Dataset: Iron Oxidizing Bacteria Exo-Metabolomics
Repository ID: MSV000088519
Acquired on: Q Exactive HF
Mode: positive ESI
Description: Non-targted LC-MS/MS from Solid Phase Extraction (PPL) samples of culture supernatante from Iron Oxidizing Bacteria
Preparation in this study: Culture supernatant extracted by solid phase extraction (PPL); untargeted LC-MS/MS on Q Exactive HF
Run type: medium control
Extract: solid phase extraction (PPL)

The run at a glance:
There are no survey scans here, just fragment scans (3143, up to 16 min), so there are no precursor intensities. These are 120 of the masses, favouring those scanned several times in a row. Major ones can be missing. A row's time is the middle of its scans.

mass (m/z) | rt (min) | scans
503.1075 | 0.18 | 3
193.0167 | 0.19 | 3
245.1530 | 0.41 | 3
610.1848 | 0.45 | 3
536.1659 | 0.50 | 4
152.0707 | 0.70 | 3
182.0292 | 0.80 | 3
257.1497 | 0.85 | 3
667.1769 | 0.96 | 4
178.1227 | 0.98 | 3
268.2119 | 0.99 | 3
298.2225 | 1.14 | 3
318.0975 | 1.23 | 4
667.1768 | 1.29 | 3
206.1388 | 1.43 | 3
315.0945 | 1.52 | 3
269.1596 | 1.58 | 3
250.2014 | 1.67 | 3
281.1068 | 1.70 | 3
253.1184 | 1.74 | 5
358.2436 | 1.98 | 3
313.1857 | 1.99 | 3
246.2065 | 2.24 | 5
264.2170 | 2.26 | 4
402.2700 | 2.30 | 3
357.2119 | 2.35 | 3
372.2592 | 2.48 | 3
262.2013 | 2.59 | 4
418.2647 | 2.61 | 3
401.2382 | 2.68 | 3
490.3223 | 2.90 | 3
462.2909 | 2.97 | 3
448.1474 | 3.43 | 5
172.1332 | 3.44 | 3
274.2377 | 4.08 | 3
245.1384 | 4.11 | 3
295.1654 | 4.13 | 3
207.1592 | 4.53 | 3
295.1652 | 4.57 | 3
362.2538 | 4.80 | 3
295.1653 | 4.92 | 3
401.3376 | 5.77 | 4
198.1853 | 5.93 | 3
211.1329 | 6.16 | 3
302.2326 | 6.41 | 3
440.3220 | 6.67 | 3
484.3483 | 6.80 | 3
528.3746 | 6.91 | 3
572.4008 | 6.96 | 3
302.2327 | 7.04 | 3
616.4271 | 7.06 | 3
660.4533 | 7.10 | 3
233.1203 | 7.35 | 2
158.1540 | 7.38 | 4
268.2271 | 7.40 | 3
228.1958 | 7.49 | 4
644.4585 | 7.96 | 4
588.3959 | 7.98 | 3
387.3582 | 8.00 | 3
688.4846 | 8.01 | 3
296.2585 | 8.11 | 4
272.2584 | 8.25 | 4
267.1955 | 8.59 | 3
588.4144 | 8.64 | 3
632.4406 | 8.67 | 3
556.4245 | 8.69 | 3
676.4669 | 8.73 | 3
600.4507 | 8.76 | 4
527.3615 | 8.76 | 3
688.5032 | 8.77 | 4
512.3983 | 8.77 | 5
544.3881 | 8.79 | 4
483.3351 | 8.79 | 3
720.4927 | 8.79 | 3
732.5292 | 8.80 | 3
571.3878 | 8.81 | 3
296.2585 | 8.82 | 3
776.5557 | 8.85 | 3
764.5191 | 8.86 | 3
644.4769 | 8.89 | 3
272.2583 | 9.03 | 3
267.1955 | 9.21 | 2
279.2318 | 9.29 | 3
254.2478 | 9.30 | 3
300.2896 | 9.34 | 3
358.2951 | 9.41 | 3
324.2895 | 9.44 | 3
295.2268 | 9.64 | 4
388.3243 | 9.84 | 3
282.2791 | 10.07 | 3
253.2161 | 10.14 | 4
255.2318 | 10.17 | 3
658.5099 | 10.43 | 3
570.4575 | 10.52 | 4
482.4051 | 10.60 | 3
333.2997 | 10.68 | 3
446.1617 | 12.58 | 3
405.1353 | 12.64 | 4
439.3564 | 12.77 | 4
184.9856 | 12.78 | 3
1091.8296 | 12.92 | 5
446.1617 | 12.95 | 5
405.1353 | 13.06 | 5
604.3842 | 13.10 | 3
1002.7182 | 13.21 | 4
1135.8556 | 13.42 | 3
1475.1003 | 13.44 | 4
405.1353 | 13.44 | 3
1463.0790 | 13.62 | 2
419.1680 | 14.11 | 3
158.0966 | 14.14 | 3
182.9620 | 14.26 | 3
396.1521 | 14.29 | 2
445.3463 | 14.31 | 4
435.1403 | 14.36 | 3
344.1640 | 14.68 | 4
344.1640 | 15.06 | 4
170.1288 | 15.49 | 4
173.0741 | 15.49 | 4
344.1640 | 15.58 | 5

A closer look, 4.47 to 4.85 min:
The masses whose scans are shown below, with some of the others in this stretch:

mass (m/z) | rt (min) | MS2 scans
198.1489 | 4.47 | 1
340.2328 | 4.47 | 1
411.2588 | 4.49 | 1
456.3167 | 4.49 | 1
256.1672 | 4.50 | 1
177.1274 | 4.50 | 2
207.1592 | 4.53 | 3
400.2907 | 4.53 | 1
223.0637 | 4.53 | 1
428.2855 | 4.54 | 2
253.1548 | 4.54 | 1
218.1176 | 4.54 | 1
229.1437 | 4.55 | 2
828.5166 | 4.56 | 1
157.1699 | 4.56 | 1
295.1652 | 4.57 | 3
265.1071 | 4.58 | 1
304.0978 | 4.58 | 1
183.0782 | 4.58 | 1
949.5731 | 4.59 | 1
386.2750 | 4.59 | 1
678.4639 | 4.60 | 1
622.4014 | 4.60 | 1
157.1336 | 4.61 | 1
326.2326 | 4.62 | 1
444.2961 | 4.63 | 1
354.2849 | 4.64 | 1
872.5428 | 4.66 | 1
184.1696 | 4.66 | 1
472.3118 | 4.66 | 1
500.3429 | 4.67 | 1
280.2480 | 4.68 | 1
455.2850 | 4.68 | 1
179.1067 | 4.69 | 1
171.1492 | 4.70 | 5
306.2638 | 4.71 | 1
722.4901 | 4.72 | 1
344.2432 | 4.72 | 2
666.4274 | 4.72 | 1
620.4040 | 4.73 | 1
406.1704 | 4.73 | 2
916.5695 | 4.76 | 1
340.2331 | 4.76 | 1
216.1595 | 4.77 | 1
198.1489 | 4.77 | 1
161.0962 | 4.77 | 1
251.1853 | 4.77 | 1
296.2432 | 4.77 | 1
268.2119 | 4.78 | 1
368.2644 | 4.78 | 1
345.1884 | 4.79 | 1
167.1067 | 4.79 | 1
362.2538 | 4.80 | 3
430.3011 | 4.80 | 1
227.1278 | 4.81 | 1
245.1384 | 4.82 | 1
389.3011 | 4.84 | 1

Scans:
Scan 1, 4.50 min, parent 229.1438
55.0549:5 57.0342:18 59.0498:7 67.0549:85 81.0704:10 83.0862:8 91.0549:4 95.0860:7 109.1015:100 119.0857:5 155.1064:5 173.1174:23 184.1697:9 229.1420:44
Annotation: Likely formula C12H20O4 ([M+H]+, ion C12H21O4+). (p = 0.95).
Annotated peaks:
m/z 229.1420 C12H21O4+ precursor
m/z 173.1174 C9H17O3+
m/z 155.1064 C9H15O2+
m/z 119.0857 C9H11+
m/z 109.1015 C8H13+
m/z 95.0860 C7H11+
m/z 91.0549 C7H7+
m/z 83.0862 C6H11+
m/z 81.0704 C6H9+
m/z 67.0549 C5H7+
m/z 59.0498 C3H7O+
m/z 57.0342 C3H5O+
m/z 55.0549 C4H7+

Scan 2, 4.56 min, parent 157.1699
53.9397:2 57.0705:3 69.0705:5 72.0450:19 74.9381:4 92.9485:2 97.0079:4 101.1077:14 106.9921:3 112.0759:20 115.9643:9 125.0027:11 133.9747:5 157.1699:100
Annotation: Best ion formula, uncertain: C9H21N2+. This spectrum alone may not be enough to confirm it.

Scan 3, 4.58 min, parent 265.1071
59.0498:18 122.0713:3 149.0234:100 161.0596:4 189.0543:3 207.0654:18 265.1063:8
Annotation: Composition C14H17O5+; not identified further. (p = 1.00).
Annotated peaks:
m/z 265.1063 C14H17O5+ precursor
m/z 207.0654 C11H11O4+
m/z 149.0234 C8H5O3+
m/z 59.0498 C3H7O+

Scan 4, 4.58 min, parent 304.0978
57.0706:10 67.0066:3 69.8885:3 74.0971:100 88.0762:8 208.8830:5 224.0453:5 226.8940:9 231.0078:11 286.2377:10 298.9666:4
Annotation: Fragments with one fitting formula: 88.0762 C4H10NO+, 74.0971 C4H12N+.

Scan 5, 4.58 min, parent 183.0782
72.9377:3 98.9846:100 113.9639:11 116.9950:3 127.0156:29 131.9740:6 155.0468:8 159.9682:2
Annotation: C6H15O4P, seen as [M+H]+; assigned to Triethyl phosphate, CCOP(=O)(OCC)OCC. (p = 0.97).
Annotated peaks:
m/z 155.0468 C4H12O4P+
m/z 127.0156 C2H8O4P+
m/z 98.9846 H4O4P+
Possible structures for C6H15O4P [M+H]+ (probability):
Triethyl phosphate, CCOP(=O)(OCC)OCC 0.97
other 0.03

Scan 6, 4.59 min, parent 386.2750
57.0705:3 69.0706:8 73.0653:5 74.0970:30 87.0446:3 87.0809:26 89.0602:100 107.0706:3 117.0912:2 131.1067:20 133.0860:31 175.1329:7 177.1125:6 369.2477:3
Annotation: Composition C17H40NO8+; not identified further. (p = 1.00).
Annotated peaks:
m/z 177.1125 C8H17O4+
m/z 175.1329 C9H19O3+
m/z 133.0860 C6H13O3+
m/z 131.1067 C7H15O2+
m/z 89.0602 C4H9O2+
m/z 87.0809 C5H11O+
m/z 73.0653 C4H9O+
m/z 69.0706 C5H9+

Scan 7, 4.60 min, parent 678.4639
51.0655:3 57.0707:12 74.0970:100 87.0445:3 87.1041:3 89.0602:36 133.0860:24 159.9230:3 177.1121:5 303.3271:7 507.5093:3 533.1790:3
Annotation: Fragments with one fitting formula: 133.0860 C6H13O3+, 89.0602 C4H9O2+, 74.0970 C4H12N+.

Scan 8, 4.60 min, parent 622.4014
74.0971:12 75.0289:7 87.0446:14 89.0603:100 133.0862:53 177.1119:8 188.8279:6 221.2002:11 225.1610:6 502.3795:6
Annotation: Likely formula C27H56O14 ([M+NH4]+, ion C27H60NO14+). (p = 0.92).
Annotated peaks:
m/z 177.1119 C8H17O4+
m/z 133.0862 C6H13O3+
m/z 89.0603 C4H9O2+
m/z 87.0446 C4H7O2+

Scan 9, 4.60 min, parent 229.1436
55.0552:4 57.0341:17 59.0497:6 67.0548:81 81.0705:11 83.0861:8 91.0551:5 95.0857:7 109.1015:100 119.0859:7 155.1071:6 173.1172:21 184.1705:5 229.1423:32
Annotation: Likely formula C12H20O4 ([M+H]+, ion C12H21O4+). (p = 0.95).
Annotated peaks:
m/z 229.1423 C12H21O4+ precursor
m/z 173.1172 C9H17O3+
m/z 155.1071 C9H15O2+
m/z 119.0859 C9H11+
m/z 109.1015 C8H13+
m/z 95.0857 C7H11+
m/z 91.0551 C7H7+
m/z 83.0861 C6H11+
m/z 81.0705 C6H9+
m/z 67.0548 C5H7+
m/z 59.0497 C3H7O+
m/z 57.0341 C3H5O+
m/z 55.0552 C4H7+

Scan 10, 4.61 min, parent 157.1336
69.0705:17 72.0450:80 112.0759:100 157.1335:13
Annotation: Likely formula C8H16N2O ([M+H]+, ion C8H17N2O+). (p = 0.96).
Annotated peaks:
m/z 157.1335 C8H17N2O+ precursor
m/z 112.0759 C6H10NO+
m/z 72.0450 C3H6NO+
m/z 69.0705 C5H9+
Possible structures for C8H16N2O [M+H]+ (probability):
N,N-dimethylpiperidine-1-carboxamide, CN(C)C(=O)N1CCCCC1 0.43
other 0.57

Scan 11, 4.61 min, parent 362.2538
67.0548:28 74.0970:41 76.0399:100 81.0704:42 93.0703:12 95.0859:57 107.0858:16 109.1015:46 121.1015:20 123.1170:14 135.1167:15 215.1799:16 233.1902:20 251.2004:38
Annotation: Likely formula C18H35NO6 ([M+H]+, ion C18H36NO6+). (p = 0.98). Likely class: Carboxylic acids and derivatives.
Annotated peaks:
m/z 233.1902 C16H25O+
m/z 215.1799 C16H23+
m/z 135.1167 C10H15+
m/z 123.1170 C9H15+
m/z 121.1015 C9H13+
m/z 109.1015 C8H13+
m/z 107.0858 C8H11+
m/z 95.0859 C7H11+
m/z 93.0703 C7H9+
m/z 81.0704 C6H9+
m/z 76.0399 C2H6NO2+
m/z 74.0970 C4H12N+
m/z 67.0548 C5H7+
Possible structures for C18H35NO6 [M+H]+ (probability):
O=C(O)CNC(=O)CCCCCCCC(O)C(O)CCCCCCO (in silico) 0.16
other 0.84

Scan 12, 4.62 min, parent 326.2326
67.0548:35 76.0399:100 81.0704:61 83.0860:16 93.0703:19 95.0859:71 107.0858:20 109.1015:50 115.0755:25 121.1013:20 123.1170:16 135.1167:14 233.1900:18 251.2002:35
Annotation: Tentatively the lipid FA 16:2;O amide of glycine (C18H31NO4, [M+H]+). (p = 0.69).
Annotated peaks:
m/z 233.1900 C16H25O+
m/z 135.1167 C10H15+
m/z 123.1170 C9H15+
m/z 121.1013 C9H13+
m/z 115.0755 C6H11O2+
m/z 109.1015 C8H13+
m/z 107.0858 C8H11+
m/z 95.0859 C7H11+
m/z 93.0703 C7H9+
m/z 83.0860 C6H11+
m/z 81.0704 C6H9+
m/z 76.0399 C2H6NO2+
m/z 67.0548 C5H7+

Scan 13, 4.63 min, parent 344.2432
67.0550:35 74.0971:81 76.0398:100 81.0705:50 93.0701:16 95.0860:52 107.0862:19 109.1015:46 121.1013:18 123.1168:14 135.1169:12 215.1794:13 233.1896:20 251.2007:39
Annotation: Appears at about the same time as scan 11, and the two masses fit one molecule, C18H35NO6, as [M+H]+ there and [M+H-H2O]+ here. So this ion is probably C18H34NO5+.
Annotated peaks:
m/z 251.2007 C16H27O2+
m/z 215.1794 C16H23+
m/z 135.1169 C10H15+
m/z 123.1168 C9H15+
m/z 121.1013 C9H13+
m/z 109.1015 C8H13+
m/z 107.0862 C8H11+
m/z 95.0860 C7H11+
m/z 93.0701 C7H9+
m/z 81.0705 C6H9+
m/z 76.0398 C2H6NO2+
m/z 74.0971 C4H12N+
m/z 67.0550 C5H7+
Possible structures for C18H33NO5 [M+H]+ (probability):
O=C(O)CNC(=O)CCCCCCCCC(=O)CCCCCCO (in silico) 0.09
16-(carboxymethylamino)-16-oxohexadecanoic acid, O=C(O)CCCCCCCCCCCCCCC(=O)NCC(=O)O (in silico) 0.03
other 0.88

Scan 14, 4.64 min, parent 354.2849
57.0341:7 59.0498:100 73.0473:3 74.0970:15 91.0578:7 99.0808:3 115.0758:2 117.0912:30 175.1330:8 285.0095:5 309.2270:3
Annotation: Likely formula C17H36O6 ([M+NH4]+, ion C17H40NO6+). (p = 0.95).
Annotated peaks:
m/z 175.1330 C9H19O3+
m/z 117.0912 C6H13O2+
m/z 59.0498 C3H7O+
m/z 57.0341 C3H5O+
Possible structures for C17H36O6 [M+NH4]+ (probability):
CCOCC(C)OCC(C)OCC(C)OCC(C)OCC(C)O 0.46
CCOC(C)COC(C)COC(C)COC(C)COC(C)CO 0.29
other 0.25

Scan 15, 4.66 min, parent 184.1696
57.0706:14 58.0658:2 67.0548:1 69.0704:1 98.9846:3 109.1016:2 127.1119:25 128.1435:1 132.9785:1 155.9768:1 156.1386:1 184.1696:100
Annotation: Composition C11H22NO+; not identified further. (p = 1.00).
Annotated peaks:
m/z 184.1696 C11H22NO+ precursor
m/z 127.1119 C8H15O+
m/z 109.1016 C8H13+
m/z 58.0658 C3H8N+
m/z 57.0706 C4H9+

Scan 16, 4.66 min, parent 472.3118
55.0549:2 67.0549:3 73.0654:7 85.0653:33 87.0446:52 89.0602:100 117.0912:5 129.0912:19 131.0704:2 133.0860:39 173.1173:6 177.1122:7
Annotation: Tentatively C=CCOCCOCCOCCOCCOCCOCCOCCOCCOCCO (C21H42O10, [M+NH4]+). (p = 0.62). Likely class: Organooxygen compounds.
Annotated peaks:
m/z 177.1122 C8H17O4+
m/z 173.1173 C9H17O3+
m/z 133.0860 C6H13O3+
m/z 129.0912 C7H13O2+
m/z 117.0912 C6H13O2+
m/z 89.0602 C4H9O2+
m/z 87.0446 C4H7O2+
m/z 85.0653 C5H9O+
m/z 73.0654 C4H9O+
Possible structures for C21H42O10 [M+NH4]+ (probability):
C=CCOCCOCCOCCOCCOCCOCCOCCOCCOCCO 0.62
other 0.38

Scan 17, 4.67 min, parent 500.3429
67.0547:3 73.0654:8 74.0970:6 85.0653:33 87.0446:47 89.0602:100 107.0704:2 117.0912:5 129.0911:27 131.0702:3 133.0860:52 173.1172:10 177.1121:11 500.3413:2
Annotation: Best ion formula, uncertain: C23H50NO10+. This spectrum alone may not be enough to confirm it. (p = 0.64).
Annotated peaks:
m/z 500.3413 C23H50NO10+ precursor
m/z 177.1121 C8H17O4+
m/z 173.1172 C9H17O3+
m/z 133.0860 C6H13O3+
m/z 129.0911 C7H13O2+
m/z 117.0912 C6H13O2+
m/z 89.0602 C4H9O2+
m/z 87.0446 C4H7O2+
m/z 85.0653 C5H9O+
m/z 73.0654 C4H9O+

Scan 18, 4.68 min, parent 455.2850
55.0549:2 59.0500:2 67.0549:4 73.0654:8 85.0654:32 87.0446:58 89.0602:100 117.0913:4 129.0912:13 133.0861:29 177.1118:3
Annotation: Comes out with scan 16, and together they fit one molecule, C21H42O10, as [M+NH4]+ there and [M+H]+ here. So this ion is probably C21H43O10+.
Annotated peaks:
m/z 133.0861 C6H13O3+
m/z 129.0912 C7H13O2+
m/z 89.0602 C4H9O2+
m/z 87.0446 C4H7O2+
m/z 85.0654 C5H9O+
m/z 73.0654 C4H9O+

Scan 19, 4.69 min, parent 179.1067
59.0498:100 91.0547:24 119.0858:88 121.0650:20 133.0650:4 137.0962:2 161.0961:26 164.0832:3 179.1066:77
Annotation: Likely formula C11H14O2 ([M+H]+, ion C11H15O2+). (p = 0.95).
Annotated peaks:
m/z 179.1066 C11H15O2+ precursor
m/z 161.0961 C11H13O+
m/z 121.0650 C8H9O+
m/z 119.0858 C9H11+
m/z 91.0547 C7H7+
m/z 59.0498 C3H7O+
Possible structures for C11H14O2 [M+H]+ (probability):
1-[4-(2-hydroxypropan-2-yl)phenyl]ethanone, CC(=O)c1ccc(C(C)(C)O)cc1 0.31
1-[3-(2-hydroxypropan-2-yl)phenyl]ethanone, CC(=O)c1cccc(C(C)(C)O)c1 0.08
other 0.61

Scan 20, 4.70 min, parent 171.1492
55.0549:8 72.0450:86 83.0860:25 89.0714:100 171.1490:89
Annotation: Likely formula C9H18N2O ([M+H]+, ion C9H19N2O+). (p = 0.91).
Annotated peaks:
m/z 171.1490 C9H19N2O+ precursor
m/z 89.0714 C3H9N2O+
m/z 83.0860 C6H11+
m/z 72.0450 C3H6NO+
m/z 55.0549 C4H7+
Possible structures for C9H18N2O [M+H]+ (probability):
3-Cyclohexyl-1,1-dimethylurea, CN(C)C(=O)NC1CCCCC1 0.14
other 0.86

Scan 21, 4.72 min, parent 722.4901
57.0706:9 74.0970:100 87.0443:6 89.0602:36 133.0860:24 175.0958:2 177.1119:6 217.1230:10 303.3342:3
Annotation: Fragments with one fitting formula: 133.0860 C6H13O3+, 89.0602 C4H9O2+, 87.0443 C4H7O2+, 74.0970 C4H12N+.

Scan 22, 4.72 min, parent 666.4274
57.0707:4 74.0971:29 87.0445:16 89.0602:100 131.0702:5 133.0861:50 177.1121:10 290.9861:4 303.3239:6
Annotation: Best ion formula, uncertain: C29H64NO15+. (p = 0.83).
Annotated peaks:
m/z 177.1121 C8H17O4+
m/z 133.0861 C6H13O3+
m/z 131.0702 C6H11O3+
m/z 89.0602 C4H9O2+
m/z 87.0445 C4H7O2+

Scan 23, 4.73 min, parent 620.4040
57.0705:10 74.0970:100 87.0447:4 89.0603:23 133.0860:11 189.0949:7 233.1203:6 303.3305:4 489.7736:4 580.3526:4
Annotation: Best ion formula, uncertain: C28H62NO11S+. This spectrum alone may not be enough to confirm it. (p = 0.65).
Annotated peaks:
m/z 189.0949 C9H17O2S+
m/z 133.0860 C6H13O3+
m/z 89.0603 C4H9O2+
m/z 57.0705 C4H9+

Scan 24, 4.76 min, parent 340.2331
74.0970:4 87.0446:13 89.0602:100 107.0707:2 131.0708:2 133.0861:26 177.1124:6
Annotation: Likely formula C15H30O7 ([M+NH4]+, ion C15H34NO7+). (p = 0.92).
Annotated peaks:
m/z 177.1124 C8H17O4+
m/z 133.0861 C6H13O3+
m/z 89.0602 C4H9O2+
m/z 87.0446 C4H7O2+
Possible structures for C15H30O7 [M+NH4]+ (probability):
C=C(C)OCCOCCOCCOCCOCCOCCO 0.17
CC=COCCOCCOCCOCCOCCOCCO 0.09
CC1(C)OCCOCCOCCOCCOCCOCCO1 (in silico) 0.05
other 0.69

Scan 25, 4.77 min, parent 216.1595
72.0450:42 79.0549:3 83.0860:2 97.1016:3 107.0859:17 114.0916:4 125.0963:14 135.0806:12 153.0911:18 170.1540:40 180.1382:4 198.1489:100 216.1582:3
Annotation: Likely formula C11H21NO3 ([M+H]+, ion C11H22NO3+). (p = 1.00).
Annotated peaks:
m/z 216.1582 C11H22NO3+ precursor
m/z 198.1489 C11H20NO2+
m/z 170.1540 C10H20NO+
m/z 153.0911 C9H13O2+
m/z 135.0806 C9H11O+
m/z 125.0963 C8H13O+
m/z 114.0916 C6H12NO+
m/z 107.0859 C8H11+
m/z 72.0450 C3H6NO+
Possible structures for C11H21NO3 [M+H]+ (probability):
CN(C)C(=O)CCCCCCCC(=O)O (in silico) 0.22
other 0.78

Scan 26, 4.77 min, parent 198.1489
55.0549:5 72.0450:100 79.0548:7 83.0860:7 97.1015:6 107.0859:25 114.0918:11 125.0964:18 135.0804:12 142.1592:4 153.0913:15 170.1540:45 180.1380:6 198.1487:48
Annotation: Elutes with scan 25, and together they fit one molecule, C11H21NO3, as [M+H]+ there and [M+H-H2O]+ here. So this ion is probably C11H20NO2+.
Annotated peaks:
m/z 198.1487 C11H20NO2+ precursor
m/z 180.1380 C11H18NO+
m/z 170.1540 C10H20NO+
m/z 153.0913 C9H13O2+
m/z 135.0804 C9H11O+
m/z 125.0964 C8H13O+
m/z 114.0918 C6H12NO+
m/z 107.0859 C8H11+
m/z 97.1015 C7H13+
m/z 83.0860 C6H11+
m/z 79.0548 C6H7+
m/z 72.0450 C3H6NO+
m/z 55.0549 C4H7+

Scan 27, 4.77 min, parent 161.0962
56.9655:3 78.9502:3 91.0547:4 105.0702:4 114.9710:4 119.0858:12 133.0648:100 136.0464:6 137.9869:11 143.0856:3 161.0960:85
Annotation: Appears at about the same time as scan 19, and the two masses fit one molecule, C11H14O2, as [M+H]+ there and [M+H-H2O]+ here. That would make the ion C11H13O+.
Annotated peaks:
m/z 161.0960 C11H13O+ precursor
m/z 133.0648 C9H9O+
m/z 119.0858 C9H11+
m/z 91.0547 C7H7+
Possible structures for C11H14O2 [M+H-H2O]+ (probability):
3-(4-ethylphenyl)propanoic Acid, CCc1ccc(CCC(=O)O)cc1 0.05
Ethyl 3-phenylpropionate, CCOC(=O)CCc1ccccc1 0.05
other 0.90

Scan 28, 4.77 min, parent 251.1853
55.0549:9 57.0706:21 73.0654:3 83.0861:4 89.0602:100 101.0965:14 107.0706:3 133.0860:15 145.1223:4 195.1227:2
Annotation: [M+H]+ of Tetraethyleneglycol monobutyl ether (C12H26O5); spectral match. CCCCOCCOCCOCCOCCO.
Annotated peaks:
m/z 195.1227 C8H19O5+ (piece *OCCOCCOCCOCCO)
m/z 145.1223 C8H17O2+ (piece *CCOCCOCCCC)
m/z 133.0860 C6H13O3+ (piece *CCOCCOCCO)
m/z 107.0706 C4H11O3+ (piece *OCCOCCO)
m/z 101.0965 C6H13O+ (piece *CCOCCCC)
m/z 89.0602 C4H9O2+ (piece *CCOCCO)
m/z 83.0861 C6H11+
m/z 73.0654 C4H9O+ (piece *OCCCC)
m/z 57.0706 C4H9+ (piece *CCCC)
m/z 55.0549 C4H7+

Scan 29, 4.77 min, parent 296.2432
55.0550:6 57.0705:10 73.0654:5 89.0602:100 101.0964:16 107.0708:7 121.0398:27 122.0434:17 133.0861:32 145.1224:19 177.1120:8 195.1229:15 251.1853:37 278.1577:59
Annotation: Likely formula C14H30O5 ([M+NH4]+, ion C14H34NO5+). (p = 0.91).
Annotated peaks:
m/z 251.1853 C12H27O5+
m/z 195.1229 C8H19O5+
m/z 145.1224 C8H17O2+
m/z 133.0861 C6H13O3+
m/z 107.0708 C4H11O3+
m/z 101.0964 C6H13O+
m/z 89.0602 C4H9O2+
m/z 73.0654 C4H9O+
m/z 57.0705 C4H9+
m/z 55.0550 C4H7+
Possible structures for C14H30O5 [M+NH4]+ (probability):
1-[2-[2-[2-(2-ethoxyethoxy)ethoxy]ethoxy]ethoxy]butane, CCCCOCCOCCOCCOCCOCC 0.36
other 0.64

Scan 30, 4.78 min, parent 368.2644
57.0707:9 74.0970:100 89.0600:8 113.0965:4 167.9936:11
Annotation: Best ion formula, uncertain: C17H38NO7+. This spectrum alone may not be enough to confirm it. (p = 0.59).
Annotated peaks:
m/z 89.0600 C4H9O2+
m/z 57.0707 C4H9+

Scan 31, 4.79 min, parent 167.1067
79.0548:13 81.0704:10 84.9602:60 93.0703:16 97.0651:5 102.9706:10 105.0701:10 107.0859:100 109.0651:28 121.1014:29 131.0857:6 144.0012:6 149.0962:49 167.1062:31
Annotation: Composition C10H15O2+; not identified further. (p = 1.00).
Annotated peaks:
m/z 167.1062 C10H15O2+ precursor
m/z 149.0962 C10H13O+
m/z 131.0857 C10H11+
m/z 121.1014 C9H13+
m/z 109.0651 C7H9O+
m/z 107.0859 C8H11+
m/z 105.0701 C8H9+
m/z 97.0651 C6H9O+
m/z 93.0703 C7H9+
m/z 81.0704 C6H9+
m/z 79.0548 C6H7+

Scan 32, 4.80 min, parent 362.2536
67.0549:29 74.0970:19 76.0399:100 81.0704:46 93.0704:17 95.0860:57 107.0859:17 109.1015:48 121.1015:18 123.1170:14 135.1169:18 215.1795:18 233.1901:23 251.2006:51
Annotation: Likely formula C18H35NO6 ([M+H]+, ion C18H36NO6+). (p = 0.99).
Annotated peaks:
m/z 251.2006 C16H27O2+
m/z 233.1901 C16H25O+
m/z 215.1795 C16H23+
m/z 135.1169 C10H15+
m/z 123.1170 C9H15+
m/z 121.1015 C9H13+
m/z 109.1015 C8H13+
m/z 107.0859 C8H11+
m/z 95.0860 C7H11+
m/z 93.0704 C7H9+
m/z 81.0704 C6H9+
m/z 76.0399 C2H6NO2+
m/z 74.0970 C4H12N+
m/z 67.0549 C5H7+
Possible structures for C18H35NO6 [M+H]+ (probability):
O=C(O)CNC(=O)CCCCCCCC(O)C(O)CCCCCCO (in silico) 0.16
other 0.84

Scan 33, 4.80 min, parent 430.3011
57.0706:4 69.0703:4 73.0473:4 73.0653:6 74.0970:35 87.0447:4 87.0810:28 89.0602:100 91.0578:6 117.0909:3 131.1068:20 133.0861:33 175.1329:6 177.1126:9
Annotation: Composition C19H44NO9+; not identified further. (p = 1.00).
Annotated peaks:
m/z 177.1126 C8H17O4+
m/z 175.1329 C9H19O3+
m/z 133.0861 C6H13O3+
m/z 131.1068 C7H15O2+
m/z 89.0602 C4H9O2+
m/z 87.0810 C5H11O+
m/z 87.0447 C4H7O2+
m/z 73.0653 C4H9O+
m/z 69.0703 C5H9+
m/z 57.0706 C4H9+

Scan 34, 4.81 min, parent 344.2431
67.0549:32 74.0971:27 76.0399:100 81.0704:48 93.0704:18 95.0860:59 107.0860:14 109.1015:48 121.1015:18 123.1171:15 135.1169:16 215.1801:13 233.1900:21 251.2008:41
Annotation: Elutes with scan 11, and together they fit one molecule, C18H35NO6, as [M+H]+ there and [M+H-H2O]+ here. That would make the ion C18H34NO5+.
Annotated peaks:
m/z 251.2008 C16H27O2+
m/z 233.1900 C16H25O+
m/z 135.1169 C10H15+
m/z 123.1171 C9H15+
m/z 121.1015 C9H13+
m/z 109.1015 C8H13+
m/z 107.0860 C8H11+
m/z 95.0860 C7H11+
m/z 93.0704 C7H9+
m/z 81.0704 C6H9+
m/z 76.0399 C2H6NO2+
m/z 67.0549 C5H7+

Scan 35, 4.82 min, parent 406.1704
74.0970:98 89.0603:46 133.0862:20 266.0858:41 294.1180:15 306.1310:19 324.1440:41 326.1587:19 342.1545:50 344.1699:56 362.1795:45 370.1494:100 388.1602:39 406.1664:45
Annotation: Losses from the precursor: H2O to 388.1602, 2 H2O to 370.1494, CH2O2 + H2O to 342.1545. Fragments with one fitting formula: 133.0862 C6H13O3+, 89.0603 C4H9O2+, 74.0970 C4H12N+.

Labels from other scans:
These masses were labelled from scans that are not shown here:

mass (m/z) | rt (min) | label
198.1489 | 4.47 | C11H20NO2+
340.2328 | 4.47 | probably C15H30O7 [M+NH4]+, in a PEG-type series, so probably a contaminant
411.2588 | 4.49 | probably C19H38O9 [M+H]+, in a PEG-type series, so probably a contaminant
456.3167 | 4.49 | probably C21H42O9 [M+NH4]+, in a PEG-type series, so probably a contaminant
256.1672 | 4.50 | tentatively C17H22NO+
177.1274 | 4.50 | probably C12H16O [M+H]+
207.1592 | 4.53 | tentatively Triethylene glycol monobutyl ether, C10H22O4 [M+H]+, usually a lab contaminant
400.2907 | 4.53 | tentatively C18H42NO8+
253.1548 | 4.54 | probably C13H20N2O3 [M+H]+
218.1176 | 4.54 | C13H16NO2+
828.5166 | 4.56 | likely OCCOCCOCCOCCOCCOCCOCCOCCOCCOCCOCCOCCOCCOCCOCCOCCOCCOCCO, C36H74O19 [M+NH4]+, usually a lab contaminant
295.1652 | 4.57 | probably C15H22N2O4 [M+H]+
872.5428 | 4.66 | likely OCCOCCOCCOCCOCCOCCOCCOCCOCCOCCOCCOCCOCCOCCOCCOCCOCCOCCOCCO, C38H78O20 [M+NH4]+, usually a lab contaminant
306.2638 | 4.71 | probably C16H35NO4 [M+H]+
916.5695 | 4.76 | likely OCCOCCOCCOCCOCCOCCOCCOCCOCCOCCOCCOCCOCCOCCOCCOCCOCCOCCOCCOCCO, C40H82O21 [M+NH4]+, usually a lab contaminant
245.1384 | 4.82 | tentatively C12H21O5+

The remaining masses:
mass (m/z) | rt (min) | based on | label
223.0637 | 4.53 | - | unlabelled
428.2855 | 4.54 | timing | probably [M+NH4]+ of the molecule that gives 411.2588 (C19H38O9), in a PEG-type series, so probably a contaminant
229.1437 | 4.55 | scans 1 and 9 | probably C12H20O4 [M+H]+
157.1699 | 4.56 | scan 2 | tentatively C9H21N2+
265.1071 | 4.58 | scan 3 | C14H17O5+
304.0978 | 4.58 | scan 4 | unlabelled
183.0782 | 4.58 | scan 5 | Triethyl phosphate, C6H15O4P [M+H]+, usually a lab contaminant
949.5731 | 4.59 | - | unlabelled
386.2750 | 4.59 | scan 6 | C17H40NO8+
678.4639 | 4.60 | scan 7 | unlabelled
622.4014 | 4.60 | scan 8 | probably C27H56O14 [M+NH4]+
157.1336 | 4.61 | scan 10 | probably C8H16N2O [M+H]+
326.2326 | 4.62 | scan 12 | tentatively FA 16:2;O amide of glycine, C18H31NO4 [M+H]+
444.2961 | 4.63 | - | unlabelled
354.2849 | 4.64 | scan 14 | probably C17H36O6 [M+NH4]+
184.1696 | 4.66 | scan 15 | C11H22NO+
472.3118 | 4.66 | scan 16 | tentatively C=CCOCCOCCOCCOCCOCCOCCOCCOCCOCCO, C21H42O10 [M+NH4]+, usually a lab contaminant
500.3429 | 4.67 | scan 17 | tentatively C23H50NO10+, in a PEG-type series, so probably a contaminant
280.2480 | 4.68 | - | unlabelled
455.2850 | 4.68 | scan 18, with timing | probably [M+H]+ of the molecule that gives 472.3118 (tentatively C=CCOCCOCCOCCOCCOCCOCCOCCOCCOCCO), usually a lab contaminant
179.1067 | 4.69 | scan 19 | probably C11H14O2 [M+H]+
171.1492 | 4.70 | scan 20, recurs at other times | probably C9H18N2O [M+H]+ (perhaps background, or a peak's tail)
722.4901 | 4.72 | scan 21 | unlabelled
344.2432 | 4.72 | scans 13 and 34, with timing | probably [M+H-H2O]+ of the molecule that gives 362.2538 (C18H35NO6)
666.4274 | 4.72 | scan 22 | tentatively C29H64NO15+
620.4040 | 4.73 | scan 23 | tentatively C28H62NO11S+
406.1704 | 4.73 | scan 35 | unlabelled
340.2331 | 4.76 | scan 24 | probably C15H30O7 [M+NH4]+, in a PEG-type series, so probably a contaminant
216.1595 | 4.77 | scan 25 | probably C11H21NO3 [M+H]+
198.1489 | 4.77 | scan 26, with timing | probably [M+H-H2O]+ of the molecule that gives 216.1595 (C11H21NO3)
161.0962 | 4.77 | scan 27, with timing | probably [M+H-H2O]+ of the molecule that gives 179.1067 (C11H14O2)
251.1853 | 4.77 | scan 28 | putatively Tetraethyleneglycol monobutyl ether, C12H26O5 [M+H]+, usually a lab contaminant
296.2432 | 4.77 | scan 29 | probably C14H30O5 [M+NH4]+
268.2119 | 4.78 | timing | probably [M+NH4]+ of the molecule that gives 251.1853 (putatively Tetraethyleneglycol monobutyl ether), usually a lab contaminant
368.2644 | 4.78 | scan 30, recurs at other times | tentatively C17H38NO7+ (perhaps background, or a peak's tail)
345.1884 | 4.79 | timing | probably [M+Na]+ of the molecule that gives 340.2331 (C15H30O7), in a PEG-type series, so probably a contaminant
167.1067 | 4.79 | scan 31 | C10H15O2+
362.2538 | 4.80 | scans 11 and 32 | probably C18H35NO6 [M+H]+
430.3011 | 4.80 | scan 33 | C19H44NO9+
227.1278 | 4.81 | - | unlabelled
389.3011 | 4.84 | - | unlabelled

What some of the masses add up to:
- At 4.49 min, 2 masses probably come from one molecule, C19H38O9, in a PEG-type series, so probably a contaminant: 411.2588 [M+H]+ and 428.2855 [M+NH4]+.
- At 4.66 min, 2 masses probably come from one molecule, tentatively C=CCOCCOCCOCCOCCOCCOCCOCCOCCOCCO (C21H42O10), usually a lab contaminant: 472.3118 [M+NH4]+ and 455.2850 [M+H]+.
- At 4.69 min, 2 masses probably come from one molecule, C11H14O2: 179.1067 [M+H]+ and 161.0962 [M+H-H2O]+.
- At 4.76 min, 2 masses probably come from one molecule, C15H30O7, in a PEG-type series, so probably a contaminant: 340.2331 [M+NH4]+ and 345.1884 [M+Na]+.
- At 4.77 min, 2 masses probably come from one molecule, C11H21NO3: 216.1595 [M+H]+ and 198.1489 [M+H-H2O]+.
- At 4.77 min, 2 masses probably come from one molecule, putatively Tetraethyleneglycol monobutyl ether (C12H26O5), usually a lab contaminant: 251.1853 [M+H]+ and 268.2119 [M+NH4]+.
- At 4.80 min, 2 masses probably come from one molecule, C18H35NO6: 362.2538 [M+H]+ and 344.2432 [M+H-H2O]+.